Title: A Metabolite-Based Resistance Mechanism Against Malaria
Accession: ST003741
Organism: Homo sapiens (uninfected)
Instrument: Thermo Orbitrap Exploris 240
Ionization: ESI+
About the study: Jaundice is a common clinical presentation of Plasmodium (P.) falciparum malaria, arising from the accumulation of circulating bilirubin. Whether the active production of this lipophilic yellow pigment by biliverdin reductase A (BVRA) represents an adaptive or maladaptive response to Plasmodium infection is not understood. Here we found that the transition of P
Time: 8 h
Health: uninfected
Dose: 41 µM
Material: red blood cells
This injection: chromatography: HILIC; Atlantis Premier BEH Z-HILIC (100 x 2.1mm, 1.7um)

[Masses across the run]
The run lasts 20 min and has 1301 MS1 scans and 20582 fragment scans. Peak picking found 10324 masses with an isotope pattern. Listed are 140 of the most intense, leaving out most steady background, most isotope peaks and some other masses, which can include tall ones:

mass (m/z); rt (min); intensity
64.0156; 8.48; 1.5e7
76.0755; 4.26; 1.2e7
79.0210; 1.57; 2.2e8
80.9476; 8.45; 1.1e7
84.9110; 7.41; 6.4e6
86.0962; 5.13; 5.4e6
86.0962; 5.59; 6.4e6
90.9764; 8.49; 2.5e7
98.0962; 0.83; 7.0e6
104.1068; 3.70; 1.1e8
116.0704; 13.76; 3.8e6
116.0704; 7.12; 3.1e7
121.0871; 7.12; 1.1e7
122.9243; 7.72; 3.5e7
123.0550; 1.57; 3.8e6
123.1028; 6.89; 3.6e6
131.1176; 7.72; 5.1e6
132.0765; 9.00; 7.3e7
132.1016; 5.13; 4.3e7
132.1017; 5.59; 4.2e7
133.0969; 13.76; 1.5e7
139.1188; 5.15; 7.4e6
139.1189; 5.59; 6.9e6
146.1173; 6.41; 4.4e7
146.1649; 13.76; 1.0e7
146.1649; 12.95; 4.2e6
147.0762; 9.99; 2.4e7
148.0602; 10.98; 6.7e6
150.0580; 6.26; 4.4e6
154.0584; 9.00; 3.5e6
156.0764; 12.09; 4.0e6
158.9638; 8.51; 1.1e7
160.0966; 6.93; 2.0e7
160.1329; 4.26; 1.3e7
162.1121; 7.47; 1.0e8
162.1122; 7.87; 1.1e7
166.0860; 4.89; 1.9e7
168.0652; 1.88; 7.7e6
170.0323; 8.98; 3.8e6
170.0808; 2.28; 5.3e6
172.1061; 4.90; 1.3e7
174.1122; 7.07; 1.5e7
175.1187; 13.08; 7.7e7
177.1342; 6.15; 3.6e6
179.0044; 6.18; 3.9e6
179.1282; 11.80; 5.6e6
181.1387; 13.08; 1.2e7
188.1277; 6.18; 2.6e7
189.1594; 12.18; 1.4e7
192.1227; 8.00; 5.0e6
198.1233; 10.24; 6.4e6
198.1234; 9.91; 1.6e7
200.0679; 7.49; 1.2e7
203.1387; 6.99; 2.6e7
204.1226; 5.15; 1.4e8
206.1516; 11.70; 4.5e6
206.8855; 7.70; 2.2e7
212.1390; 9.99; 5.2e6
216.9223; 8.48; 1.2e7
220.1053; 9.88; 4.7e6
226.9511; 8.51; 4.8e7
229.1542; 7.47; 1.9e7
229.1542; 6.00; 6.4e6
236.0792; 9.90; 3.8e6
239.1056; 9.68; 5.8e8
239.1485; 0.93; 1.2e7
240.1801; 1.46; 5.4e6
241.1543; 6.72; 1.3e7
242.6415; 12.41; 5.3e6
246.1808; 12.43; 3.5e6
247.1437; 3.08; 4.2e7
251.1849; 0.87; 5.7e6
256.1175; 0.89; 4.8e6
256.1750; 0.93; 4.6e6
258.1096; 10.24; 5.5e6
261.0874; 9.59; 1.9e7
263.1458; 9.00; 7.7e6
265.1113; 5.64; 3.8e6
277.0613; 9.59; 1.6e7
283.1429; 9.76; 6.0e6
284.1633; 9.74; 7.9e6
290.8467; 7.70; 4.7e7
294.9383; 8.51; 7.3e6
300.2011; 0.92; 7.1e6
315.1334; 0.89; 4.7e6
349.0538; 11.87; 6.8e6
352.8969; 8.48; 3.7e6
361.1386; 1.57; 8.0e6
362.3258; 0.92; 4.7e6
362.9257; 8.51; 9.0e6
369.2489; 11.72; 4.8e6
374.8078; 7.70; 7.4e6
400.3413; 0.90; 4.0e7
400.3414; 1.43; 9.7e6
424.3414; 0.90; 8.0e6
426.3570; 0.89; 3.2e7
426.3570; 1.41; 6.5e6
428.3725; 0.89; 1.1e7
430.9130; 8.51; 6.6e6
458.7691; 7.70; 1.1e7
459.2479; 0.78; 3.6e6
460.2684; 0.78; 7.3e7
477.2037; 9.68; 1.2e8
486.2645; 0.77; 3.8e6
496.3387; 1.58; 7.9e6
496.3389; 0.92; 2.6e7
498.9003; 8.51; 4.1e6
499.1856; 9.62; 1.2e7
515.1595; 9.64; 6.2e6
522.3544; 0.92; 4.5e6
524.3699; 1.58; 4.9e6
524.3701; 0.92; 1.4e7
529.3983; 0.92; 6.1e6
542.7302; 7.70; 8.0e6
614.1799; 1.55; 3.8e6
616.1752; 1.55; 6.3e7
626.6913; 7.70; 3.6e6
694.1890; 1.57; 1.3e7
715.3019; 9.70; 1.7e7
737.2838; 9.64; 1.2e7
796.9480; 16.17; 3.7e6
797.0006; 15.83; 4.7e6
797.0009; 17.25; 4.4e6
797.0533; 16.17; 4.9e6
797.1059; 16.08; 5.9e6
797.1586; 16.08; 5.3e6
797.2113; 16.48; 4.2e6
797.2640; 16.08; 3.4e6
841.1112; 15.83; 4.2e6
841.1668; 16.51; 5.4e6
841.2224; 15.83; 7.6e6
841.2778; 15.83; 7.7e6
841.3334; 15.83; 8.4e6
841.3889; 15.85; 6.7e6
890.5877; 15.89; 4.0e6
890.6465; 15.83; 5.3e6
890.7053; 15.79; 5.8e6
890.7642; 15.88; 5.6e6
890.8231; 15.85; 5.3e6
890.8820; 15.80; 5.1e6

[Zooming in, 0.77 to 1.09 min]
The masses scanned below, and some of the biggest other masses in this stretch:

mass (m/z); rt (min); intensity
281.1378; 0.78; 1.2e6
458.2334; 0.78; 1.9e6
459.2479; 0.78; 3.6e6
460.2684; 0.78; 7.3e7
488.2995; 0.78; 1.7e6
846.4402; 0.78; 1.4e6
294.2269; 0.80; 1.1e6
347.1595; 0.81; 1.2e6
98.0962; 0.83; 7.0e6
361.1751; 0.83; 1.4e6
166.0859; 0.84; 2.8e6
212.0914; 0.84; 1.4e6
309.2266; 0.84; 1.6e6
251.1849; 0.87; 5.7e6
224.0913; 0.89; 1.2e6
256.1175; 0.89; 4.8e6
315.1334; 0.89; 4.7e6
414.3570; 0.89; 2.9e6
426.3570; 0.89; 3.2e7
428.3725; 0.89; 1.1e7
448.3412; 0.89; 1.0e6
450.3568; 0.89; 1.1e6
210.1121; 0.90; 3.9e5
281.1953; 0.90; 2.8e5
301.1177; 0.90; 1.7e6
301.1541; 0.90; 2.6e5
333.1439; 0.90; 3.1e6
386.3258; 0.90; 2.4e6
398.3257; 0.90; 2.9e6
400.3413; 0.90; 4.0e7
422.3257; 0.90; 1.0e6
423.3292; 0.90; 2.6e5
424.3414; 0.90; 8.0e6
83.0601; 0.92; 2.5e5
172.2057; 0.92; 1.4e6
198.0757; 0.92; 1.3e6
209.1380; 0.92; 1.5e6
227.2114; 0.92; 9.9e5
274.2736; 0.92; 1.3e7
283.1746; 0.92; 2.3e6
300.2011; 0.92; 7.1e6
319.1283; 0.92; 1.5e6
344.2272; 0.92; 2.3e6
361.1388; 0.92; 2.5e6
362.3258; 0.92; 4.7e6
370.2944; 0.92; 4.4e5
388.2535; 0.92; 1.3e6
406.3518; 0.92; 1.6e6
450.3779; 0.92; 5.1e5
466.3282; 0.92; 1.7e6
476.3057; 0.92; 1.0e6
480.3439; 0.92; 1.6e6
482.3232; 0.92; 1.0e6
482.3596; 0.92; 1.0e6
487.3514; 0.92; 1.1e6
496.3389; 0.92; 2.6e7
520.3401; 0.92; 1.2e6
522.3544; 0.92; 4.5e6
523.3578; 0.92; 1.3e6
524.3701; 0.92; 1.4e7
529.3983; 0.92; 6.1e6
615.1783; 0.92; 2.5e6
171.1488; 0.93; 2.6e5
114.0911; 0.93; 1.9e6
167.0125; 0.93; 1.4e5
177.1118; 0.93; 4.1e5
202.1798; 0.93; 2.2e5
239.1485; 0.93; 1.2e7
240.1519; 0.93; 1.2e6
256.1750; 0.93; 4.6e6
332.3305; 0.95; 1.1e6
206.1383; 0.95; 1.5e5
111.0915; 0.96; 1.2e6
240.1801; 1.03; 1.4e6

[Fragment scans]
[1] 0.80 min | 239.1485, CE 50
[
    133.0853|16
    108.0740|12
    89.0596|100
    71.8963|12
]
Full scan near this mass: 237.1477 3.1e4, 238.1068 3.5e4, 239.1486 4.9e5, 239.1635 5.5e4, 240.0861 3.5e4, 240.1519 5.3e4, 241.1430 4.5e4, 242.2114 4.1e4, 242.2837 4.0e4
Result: Tentatively pentaethylene glycol, OCCOCCOCCOCCOCCO (C10H22O6, [M+H]+). (p = 0.59).
Peak formulas, by exact mass: 133.0853 C6H13O3+; 89.0596 C4H9O2+
Possible structures for C10H22O6 [M+H]+ (probability): 0.59 pentaethylene glycol, OCCOCCOCCOCCOCCO; 0.41 other

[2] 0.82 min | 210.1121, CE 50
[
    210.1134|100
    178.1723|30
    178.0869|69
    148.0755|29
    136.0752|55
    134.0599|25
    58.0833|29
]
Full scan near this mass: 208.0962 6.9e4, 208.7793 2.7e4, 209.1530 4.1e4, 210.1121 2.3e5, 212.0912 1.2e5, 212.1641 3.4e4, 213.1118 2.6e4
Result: Likely formula C11H15NO3 ([M+H]+, ion C11H16NO3+). (p = 0.87).
Peak formulas, by exact mass: 210.1134 precursor; 178.0869 C10H12NO2+ loss of CH4O; 148.0755 C9H10NO+ loss of C2H6O2; 136.0752 C8H10NO+ loss of C3H6O2; 134.0599 C8H8NO+ loss of C3H8O2
Possible structures for C11H15NO3 [M+H]+ (probability): 0.27 methyl 4-acetyl-1,2,5-trimethylpyrrole-3-carboxylate, COC(=O)c1c(C(C)=O)c(C)n(C)c1C; 0.04 COC(OC)c1cccc(NC(C)=O)c1 (in silico); 0.69 other

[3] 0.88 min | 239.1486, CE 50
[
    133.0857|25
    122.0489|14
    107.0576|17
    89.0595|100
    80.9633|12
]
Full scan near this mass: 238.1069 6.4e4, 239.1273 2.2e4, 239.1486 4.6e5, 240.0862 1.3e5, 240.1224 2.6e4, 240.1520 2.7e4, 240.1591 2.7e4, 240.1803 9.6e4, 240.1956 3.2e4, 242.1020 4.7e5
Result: Tentatively pentaethylene glycol, OCCOCCOCCOCCOCCO (C10H22O6, [M+H]+). (p = 0.59).
Peak formulas, by exact mass: 133.0857 C6H13O3+; 89.0595 C4H9O2+
Possible structures for C10H22O6 [M+H]+ (probability): 0.59 pentaethylene glycol, OCCOCCOCCOCCOCCO; 0.41 other

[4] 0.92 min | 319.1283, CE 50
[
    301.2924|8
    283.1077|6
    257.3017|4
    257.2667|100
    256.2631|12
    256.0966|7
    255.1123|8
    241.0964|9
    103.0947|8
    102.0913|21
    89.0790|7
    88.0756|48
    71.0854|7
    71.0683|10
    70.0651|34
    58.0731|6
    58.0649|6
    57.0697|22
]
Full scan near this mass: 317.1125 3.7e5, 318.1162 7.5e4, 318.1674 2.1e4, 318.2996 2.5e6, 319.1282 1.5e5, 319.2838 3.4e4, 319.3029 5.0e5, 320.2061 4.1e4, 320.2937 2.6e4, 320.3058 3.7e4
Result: The ion is C16H19N2O5+. This ion alone may not settle the call. (p = 0.98) The spectrum may be mixed.
Peak formulas, by exact mass: 283.1077 C16H15N2O3+ loss of 2 H2O; 256.0966 C15H14NO3+ loss of CH5NO2; 255.1123 C15H15N2O2+ loss of CH2O2 + H2O; 241.0964 C14H13N2O2+ loss of C2H6O3; 102.0913 C5H12NO+; 88.0756 C4H10NO+; 71.0854 C5H11+; 70.0651 C4H8N+; 58.0649 C3H8N+; 57.0697 C4H9+

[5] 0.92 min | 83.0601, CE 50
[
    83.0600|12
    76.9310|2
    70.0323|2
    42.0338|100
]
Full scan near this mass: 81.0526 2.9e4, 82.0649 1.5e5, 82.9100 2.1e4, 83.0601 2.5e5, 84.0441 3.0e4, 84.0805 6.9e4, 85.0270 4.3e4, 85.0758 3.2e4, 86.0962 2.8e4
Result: The ion is C4H7N2+. (p = 0.98).
Peak formulas, by exact mass: 83.0600 precursor; 42.0338 C2H4N+ loss of C2H3N

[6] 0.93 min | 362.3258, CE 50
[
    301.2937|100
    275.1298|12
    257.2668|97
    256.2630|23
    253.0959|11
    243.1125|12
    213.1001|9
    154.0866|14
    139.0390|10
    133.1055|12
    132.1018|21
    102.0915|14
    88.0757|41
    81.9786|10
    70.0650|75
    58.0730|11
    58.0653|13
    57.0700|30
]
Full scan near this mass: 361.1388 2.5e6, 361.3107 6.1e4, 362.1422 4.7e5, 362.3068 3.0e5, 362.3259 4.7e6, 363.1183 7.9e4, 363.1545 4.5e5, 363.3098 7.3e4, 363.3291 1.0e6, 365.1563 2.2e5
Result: Likely formula C20H44NO4 ([M]+, ion C20H44NO4+).

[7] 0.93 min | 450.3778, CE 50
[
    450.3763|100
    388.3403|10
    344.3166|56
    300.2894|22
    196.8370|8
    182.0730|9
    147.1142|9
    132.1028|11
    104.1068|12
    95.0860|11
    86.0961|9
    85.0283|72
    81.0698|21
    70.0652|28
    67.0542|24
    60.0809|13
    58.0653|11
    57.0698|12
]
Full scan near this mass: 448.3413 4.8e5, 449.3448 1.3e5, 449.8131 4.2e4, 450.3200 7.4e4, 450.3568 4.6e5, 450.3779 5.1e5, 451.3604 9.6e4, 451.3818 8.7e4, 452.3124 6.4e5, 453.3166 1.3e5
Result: Best ion formula, uncertain: C24H52NO6+. (p = 0.59) The spectrum may be mixed.
Peak formulas, by exact mass: 450.3763 precursor; 300.2894 C18H38NO2+; 132.1028 C6H14NO2+; 104.1068 C5H14NO+; 95.0860 C7H11+; 86.0961 C5H12N+; 85.0283 C4H5O2+; 81.0698 C6H9+; 70.0652 C4H8N+; 67.0542 C5H7+; 60.0809 C3H10N+; 58.0653 C3H8N+; 57.0698 C4H9+
Possible structures for C24H52NO6 [M]+ (probability): 0.14 CCCCCCCCCCCC[N+](CCOCCO)(CCOCCO)CCOCCO (in silico); 0.86 other

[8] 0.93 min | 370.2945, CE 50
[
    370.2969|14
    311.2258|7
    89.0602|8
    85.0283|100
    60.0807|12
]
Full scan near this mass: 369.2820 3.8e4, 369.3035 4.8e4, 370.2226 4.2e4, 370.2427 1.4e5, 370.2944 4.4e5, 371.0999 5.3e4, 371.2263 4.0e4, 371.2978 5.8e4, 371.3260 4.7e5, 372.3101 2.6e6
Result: Likely formula C21H40NO4 ([M]+, ion C21H40NO4+). (p = 0.87). Likely class: Fatty Acyls.
Peak formulas, by exact mass: 370.2969 precursor; 85.0283 C4H5O2+; 60.0807 C3H10N+

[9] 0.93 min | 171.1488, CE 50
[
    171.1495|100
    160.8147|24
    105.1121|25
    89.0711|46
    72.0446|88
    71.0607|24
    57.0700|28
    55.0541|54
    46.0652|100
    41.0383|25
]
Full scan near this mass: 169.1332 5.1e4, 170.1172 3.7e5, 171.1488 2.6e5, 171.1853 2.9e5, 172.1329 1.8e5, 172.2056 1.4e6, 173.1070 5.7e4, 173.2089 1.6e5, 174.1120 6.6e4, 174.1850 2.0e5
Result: Likely formula C9H18N2O ([M+H]+, ion C9H19N2O+). (p = 0.95). Likely class: Organic carbonic acids and derivatives.
Peak formulas, by exact mass: 171.1495 precursor; 89.0711 C3H9N2O+ loss of C6H10; 72.0446 C3H6NO+ loss of C6H13N; 71.0607 C3H7N2+; 57.0700 C4H9+; 55.0541 C4H7+; 46.0652 C2H8N+; 41.0383 C3H5+
Possible structures for C9H18N2O [M+H]+ (probability): 0.19 3-Cyclohexyl-1,1-dimethylurea, CN(C)C(=O)NC1CCCCC1; 0.81 other

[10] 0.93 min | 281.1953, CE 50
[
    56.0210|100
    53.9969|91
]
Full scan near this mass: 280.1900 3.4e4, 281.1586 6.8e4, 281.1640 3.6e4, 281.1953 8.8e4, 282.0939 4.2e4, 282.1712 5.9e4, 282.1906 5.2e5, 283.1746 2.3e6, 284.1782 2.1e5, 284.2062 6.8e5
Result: Best ion formula, uncertain: C13H29O6+. A better scan would help confirm this. The spectrum may be mixed.

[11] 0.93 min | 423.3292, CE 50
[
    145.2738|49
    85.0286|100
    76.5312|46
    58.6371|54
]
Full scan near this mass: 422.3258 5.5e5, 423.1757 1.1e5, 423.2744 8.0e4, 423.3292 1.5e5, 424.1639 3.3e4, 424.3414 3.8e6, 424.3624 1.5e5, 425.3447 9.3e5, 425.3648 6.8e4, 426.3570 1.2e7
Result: The ion is C25H44NO4+. The selected precursor is its M+1 isotope peak. The spectrum may be mixed.

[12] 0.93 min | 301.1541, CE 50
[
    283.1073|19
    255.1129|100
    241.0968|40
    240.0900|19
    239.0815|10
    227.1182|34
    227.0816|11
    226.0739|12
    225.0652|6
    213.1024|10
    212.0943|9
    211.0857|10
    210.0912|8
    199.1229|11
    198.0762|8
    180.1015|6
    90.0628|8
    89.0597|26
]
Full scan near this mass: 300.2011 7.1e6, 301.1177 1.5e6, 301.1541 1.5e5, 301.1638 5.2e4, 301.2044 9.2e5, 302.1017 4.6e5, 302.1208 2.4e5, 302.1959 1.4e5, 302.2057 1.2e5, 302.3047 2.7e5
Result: Likely formula C17H20N2O3 ([M+H]+, ion C17H21N2O3+). (p = 0.84) The spectrum may be mixed.
Peak formulas, by exact mass: 255.1129 C15H15N2O2+ loss of C2H6O; 241.0968 C14H13N2O2+ loss of C3H8O; 240.0900 C14H12N2O2+•; 239.0815 C14H11N2O2+; 227.1182 C14H15N2O+ loss of C3H6O2; 227.0816 C13H11N2O2+ loss of C4H10O; 226.0739 C13H10N2O2+•; 213.1024 C13H13N2O+ loss of C4H8O2; 211.0857 C13H11N2O+ loss of C4H10O2; 210.0912 C14H12NO+ loss of C3H9NO2; 199.1229 C13H15N2+; 180.1015 C10H14NO2+

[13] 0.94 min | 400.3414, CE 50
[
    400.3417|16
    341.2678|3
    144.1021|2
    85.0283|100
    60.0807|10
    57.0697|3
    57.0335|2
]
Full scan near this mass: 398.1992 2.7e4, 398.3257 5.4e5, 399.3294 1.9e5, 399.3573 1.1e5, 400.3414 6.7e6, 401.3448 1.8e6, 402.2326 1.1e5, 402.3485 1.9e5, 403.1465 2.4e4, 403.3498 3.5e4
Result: The ion is C23H46NO4+. (p = 1.00). Likely class: Fatty Acyls.
Peak formulas, by exact mass: 400.3417 precursor; 85.0283 C4H5O2+; 60.0807 C3H10N+

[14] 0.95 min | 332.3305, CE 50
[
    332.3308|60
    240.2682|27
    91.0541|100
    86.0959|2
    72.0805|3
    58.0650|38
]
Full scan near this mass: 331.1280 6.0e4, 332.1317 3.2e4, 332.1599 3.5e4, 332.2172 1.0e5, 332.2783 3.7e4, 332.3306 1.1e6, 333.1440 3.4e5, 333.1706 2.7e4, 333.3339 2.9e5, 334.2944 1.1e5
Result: The ion is C23H42N+. (p = 1.00). Likely class: Benzene and substituted derivatives.
Peak formulas, by exact mass: 332.3308 precursor; 240.2682 C16H34N+ loss of C7H8; 91.0541 C7H7+; 58.0650 C3H8N+

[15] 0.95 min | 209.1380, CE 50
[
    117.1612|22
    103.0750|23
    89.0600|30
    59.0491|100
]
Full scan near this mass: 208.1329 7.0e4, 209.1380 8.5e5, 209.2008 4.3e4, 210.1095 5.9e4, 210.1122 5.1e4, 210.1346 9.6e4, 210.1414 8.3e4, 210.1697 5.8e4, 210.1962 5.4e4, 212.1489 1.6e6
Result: Likely COCCOCCOCCOCCO (C9H20O5, [M+H]+). (p = 0.79). Likely class: Organooxygen compounds.
Peak formulas, by exact mass: 103.0750 C5H11O2+ (*CCOCCOC); 89.0600 C4H9O2+; 59.0491 C3H7O+
Possible structures for C9H20O5 [M+H]+ (probability): 0.79 COCCOCCOCCOCCO; 0.21 other

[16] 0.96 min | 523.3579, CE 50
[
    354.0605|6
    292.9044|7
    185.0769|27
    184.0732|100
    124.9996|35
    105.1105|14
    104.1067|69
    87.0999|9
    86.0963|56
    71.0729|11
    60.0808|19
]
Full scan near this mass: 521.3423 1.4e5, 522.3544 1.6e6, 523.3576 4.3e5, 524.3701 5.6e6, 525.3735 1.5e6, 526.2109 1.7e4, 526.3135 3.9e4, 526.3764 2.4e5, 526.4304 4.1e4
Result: The ion is C26H53NO7P+. (p = 0.98) Likely class: Glycerophospholipids. The selected precursor is its M+1 isotope peak.

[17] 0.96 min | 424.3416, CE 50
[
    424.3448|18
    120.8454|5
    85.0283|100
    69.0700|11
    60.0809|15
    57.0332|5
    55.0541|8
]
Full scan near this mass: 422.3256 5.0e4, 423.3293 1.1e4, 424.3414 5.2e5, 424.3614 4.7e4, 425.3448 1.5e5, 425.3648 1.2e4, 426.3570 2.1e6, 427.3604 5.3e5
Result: The ion is C25H46NO4+. (p = 1.00). Likely class: Fatty Acyls.
Peak formulas, by exact mass: 424.3448 precursor; 85.0283 C4H5O2+; 69.0700 C5H9+; 60.0809 C3H10N+; 57.0332 C3H5O+; 55.0541 C4H7+

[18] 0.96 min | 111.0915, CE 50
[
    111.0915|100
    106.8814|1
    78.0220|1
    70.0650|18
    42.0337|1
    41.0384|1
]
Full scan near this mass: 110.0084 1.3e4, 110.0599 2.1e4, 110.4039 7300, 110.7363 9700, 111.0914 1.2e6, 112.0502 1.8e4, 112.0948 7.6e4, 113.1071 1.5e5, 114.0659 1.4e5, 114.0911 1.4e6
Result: The ion is C6H11N2+. (p = 0.99).
Peak formulas, by exact mass: 111.0915 precursor; 70.0650 C4H8N+ loss of C2H3N; 42.0337 C2H4N+ loss of C4H7N; 41.0384 C3H5+ loss of C3H6N2

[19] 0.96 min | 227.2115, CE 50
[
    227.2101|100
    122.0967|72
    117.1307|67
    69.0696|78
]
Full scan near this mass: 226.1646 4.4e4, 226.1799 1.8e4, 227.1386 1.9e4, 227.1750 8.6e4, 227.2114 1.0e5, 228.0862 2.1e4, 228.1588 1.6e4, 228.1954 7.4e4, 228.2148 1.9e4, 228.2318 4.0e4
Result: Best ion formula, uncertain: C13H27N2O+. (p = 0.51) The spectrum may be mixed.
Peak formulas, by exact mass: 227.2101 precursor; 122.0967 C8H12N+; 69.0696 C5H9+

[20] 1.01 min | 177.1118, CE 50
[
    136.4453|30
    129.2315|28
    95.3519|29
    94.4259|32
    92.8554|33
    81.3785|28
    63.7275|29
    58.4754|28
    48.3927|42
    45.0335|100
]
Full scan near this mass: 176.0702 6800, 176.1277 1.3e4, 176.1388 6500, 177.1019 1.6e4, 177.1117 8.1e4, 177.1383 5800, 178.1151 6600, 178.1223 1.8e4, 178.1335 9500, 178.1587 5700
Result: The ion is C8H17O4+. A better scan would help confirm this. Much of the strong signal is not assigned to this ion.

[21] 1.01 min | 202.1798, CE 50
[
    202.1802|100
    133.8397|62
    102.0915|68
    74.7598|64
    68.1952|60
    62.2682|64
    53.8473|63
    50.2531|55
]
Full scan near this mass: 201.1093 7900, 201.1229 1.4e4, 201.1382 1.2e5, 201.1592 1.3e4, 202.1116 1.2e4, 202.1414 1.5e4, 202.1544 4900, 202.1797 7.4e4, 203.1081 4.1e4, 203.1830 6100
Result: The ion is C11H24NO2+. A better scan would help confirm this. Much of the strong signal is not assigned to this ion.

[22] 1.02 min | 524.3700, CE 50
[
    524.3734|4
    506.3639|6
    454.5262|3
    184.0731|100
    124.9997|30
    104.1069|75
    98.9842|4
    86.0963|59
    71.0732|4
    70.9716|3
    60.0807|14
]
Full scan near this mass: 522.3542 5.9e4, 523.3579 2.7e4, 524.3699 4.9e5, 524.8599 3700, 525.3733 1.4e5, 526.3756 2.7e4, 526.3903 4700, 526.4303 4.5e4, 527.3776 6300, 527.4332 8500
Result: LPC 18:0, C26H54NO7P, [M+H]+; lysophosphatidylcholine by its class-specific fragments.
Peak formulas, by exact mass: 524.3734 precursor; 184.0731 C5H15NO4P+; 124.9997 C2H6O4P+; 104.1069 C5H14NO+; 86.0963 C5H12N+; 60.0807 C3H10N+

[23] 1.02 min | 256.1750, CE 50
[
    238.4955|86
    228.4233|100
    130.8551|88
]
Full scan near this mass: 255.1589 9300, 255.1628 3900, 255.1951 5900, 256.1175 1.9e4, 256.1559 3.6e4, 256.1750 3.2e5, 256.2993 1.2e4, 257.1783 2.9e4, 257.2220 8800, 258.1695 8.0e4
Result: The ion is C10H26NO6+. This ion alone may not settle the call. Much of the strong signal is not assigned to this ion.

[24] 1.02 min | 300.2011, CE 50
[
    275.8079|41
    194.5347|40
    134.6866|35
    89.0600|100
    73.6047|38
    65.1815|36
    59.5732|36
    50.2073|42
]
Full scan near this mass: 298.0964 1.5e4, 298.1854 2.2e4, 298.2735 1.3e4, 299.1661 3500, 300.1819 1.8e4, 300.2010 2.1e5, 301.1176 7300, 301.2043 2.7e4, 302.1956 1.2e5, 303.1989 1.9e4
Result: The ion is C12H30NO7+. A better scan would help confirm this. Much of the strong signal is not assigned to this ion.

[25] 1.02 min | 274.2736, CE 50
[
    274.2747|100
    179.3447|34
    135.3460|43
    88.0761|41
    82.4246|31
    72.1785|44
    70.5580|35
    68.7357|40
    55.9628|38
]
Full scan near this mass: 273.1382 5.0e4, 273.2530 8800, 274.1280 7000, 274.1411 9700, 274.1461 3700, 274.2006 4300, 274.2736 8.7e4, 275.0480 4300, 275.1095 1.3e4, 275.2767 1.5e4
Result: The ion is C16H36NO2+. A better scan would help confirm this. Much of the strong signal is not assigned to this ion.

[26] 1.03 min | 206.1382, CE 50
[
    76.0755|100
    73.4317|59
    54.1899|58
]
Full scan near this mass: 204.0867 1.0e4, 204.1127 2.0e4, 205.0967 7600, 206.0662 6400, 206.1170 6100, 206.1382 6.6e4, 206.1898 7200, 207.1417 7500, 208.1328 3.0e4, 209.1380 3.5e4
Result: The ion is C9H20NO4+. A better scan would help confirm this. Much of the strong signal is not assigned to this ion.

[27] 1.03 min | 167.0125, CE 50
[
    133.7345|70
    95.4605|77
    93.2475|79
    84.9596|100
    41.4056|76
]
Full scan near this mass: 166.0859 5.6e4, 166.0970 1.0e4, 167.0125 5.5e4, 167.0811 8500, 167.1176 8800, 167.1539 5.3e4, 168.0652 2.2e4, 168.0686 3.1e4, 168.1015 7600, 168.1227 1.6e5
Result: Probably not a sample metabolite as such: calcium adduct ion, CaC5H7N2O2+. A better scan would help confirm this. (p = 0.85) The spectrum may be mixed.

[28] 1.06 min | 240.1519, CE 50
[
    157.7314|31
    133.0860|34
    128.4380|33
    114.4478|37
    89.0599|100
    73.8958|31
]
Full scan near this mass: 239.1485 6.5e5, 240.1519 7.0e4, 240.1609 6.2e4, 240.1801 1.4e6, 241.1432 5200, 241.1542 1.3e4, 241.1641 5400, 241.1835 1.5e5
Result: Likely formula C10H22O6 ([M+H]+, ion C10H23O6+). The selected precursor is its M+1 isotope peak. (p = 0.85) The spectrum may be mixed.

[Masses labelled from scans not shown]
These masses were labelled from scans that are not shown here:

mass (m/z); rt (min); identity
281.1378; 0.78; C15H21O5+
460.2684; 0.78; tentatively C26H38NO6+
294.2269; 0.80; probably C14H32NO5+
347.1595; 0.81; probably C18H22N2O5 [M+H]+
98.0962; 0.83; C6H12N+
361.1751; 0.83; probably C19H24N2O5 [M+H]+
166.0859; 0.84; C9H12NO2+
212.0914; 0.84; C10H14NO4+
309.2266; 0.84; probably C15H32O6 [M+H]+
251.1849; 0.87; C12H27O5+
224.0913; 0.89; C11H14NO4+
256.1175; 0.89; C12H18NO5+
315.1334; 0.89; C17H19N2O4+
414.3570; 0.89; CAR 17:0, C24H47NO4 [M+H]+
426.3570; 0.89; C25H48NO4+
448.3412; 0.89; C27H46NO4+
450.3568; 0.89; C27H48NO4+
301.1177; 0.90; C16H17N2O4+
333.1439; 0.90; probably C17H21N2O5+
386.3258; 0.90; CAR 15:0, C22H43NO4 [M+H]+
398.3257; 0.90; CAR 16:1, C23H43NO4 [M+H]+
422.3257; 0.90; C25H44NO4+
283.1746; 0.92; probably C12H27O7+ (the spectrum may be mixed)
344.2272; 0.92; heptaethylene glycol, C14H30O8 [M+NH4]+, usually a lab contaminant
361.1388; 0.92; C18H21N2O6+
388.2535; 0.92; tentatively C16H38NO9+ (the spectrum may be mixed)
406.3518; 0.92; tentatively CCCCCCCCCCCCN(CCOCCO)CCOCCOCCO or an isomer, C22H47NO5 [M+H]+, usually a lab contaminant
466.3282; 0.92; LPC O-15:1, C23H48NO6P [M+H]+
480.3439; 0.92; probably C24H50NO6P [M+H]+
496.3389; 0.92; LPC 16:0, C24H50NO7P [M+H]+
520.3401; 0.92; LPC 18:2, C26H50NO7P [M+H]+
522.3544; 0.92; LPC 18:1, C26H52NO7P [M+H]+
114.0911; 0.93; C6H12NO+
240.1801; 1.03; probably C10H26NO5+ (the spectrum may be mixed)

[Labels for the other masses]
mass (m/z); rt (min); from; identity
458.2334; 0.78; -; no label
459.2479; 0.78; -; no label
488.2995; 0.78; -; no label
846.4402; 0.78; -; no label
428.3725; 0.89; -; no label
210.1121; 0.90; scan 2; probably C11H15NO3 [M+H]+
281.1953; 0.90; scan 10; tentatively C13H29O6+ (the spectrum may be mixed)
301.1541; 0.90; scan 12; probably C17H20N2O3 [M+H]+ (the spectrum may be mixed)
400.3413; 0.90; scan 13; C23H46NO4+
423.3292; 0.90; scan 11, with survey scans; probably an isotope peak of 422.3257
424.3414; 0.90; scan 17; C25H46NO4+
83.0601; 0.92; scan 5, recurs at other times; C4H7N2+ (perhaps background, or a peak's tail)
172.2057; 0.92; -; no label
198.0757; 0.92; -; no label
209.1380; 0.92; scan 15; likely COCCOCCOCCOCCO, C9H20O5 [M+H]+, usually a lab contaminant
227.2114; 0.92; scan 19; tentatively C13H27N2O+ (the spectrum may be mixed)
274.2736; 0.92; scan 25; probably C16H36NO2+ (the spectrum may be mixed)
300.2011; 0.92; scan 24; probably C12H30NO7+ (the spectrum may be mixed)
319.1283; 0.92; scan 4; probably C16H19N2O5+ (the spectrum may be mixed)
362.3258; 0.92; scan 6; probably C20H44NO4 [M]+
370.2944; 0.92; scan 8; probably C21H40NO4 [M]+
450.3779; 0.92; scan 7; tentatively C24H52NO6+ (the spectrum may be mixed)
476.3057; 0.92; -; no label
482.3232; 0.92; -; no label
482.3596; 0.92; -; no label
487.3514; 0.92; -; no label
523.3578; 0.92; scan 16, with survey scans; probably an isotope peak of 522.3544
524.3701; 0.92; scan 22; LPC 18:0, C26H54NO7P [M+H]+
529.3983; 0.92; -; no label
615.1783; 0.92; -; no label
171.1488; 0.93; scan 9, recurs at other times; probably C9H18N2O [M+H]+ (perhaps background, or a peak's tail)
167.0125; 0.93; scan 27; probably a calcium adduct ion
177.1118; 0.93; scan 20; probably C8H17O4+ (the spectrum may be mixed)
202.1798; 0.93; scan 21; probably C11H24NO2+ (the spectrum may be mixed)
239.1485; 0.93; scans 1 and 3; tentatively pentaethylene glycol, C10H22O6 [M+H]+, usually a lab contaminant
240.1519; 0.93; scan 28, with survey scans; probably an isotope peak of 239.1485
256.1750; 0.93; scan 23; probably C10H26NO6+ (the spectrum may be mixed)
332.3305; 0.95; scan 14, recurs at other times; C23H42N+ (perhaps background, or a peak's tail)
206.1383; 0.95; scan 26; probably C9H20NO4+ (the spectrum may be mixed)
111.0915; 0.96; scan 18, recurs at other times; C6H11N2+ (perhaps background, or a peak's tail)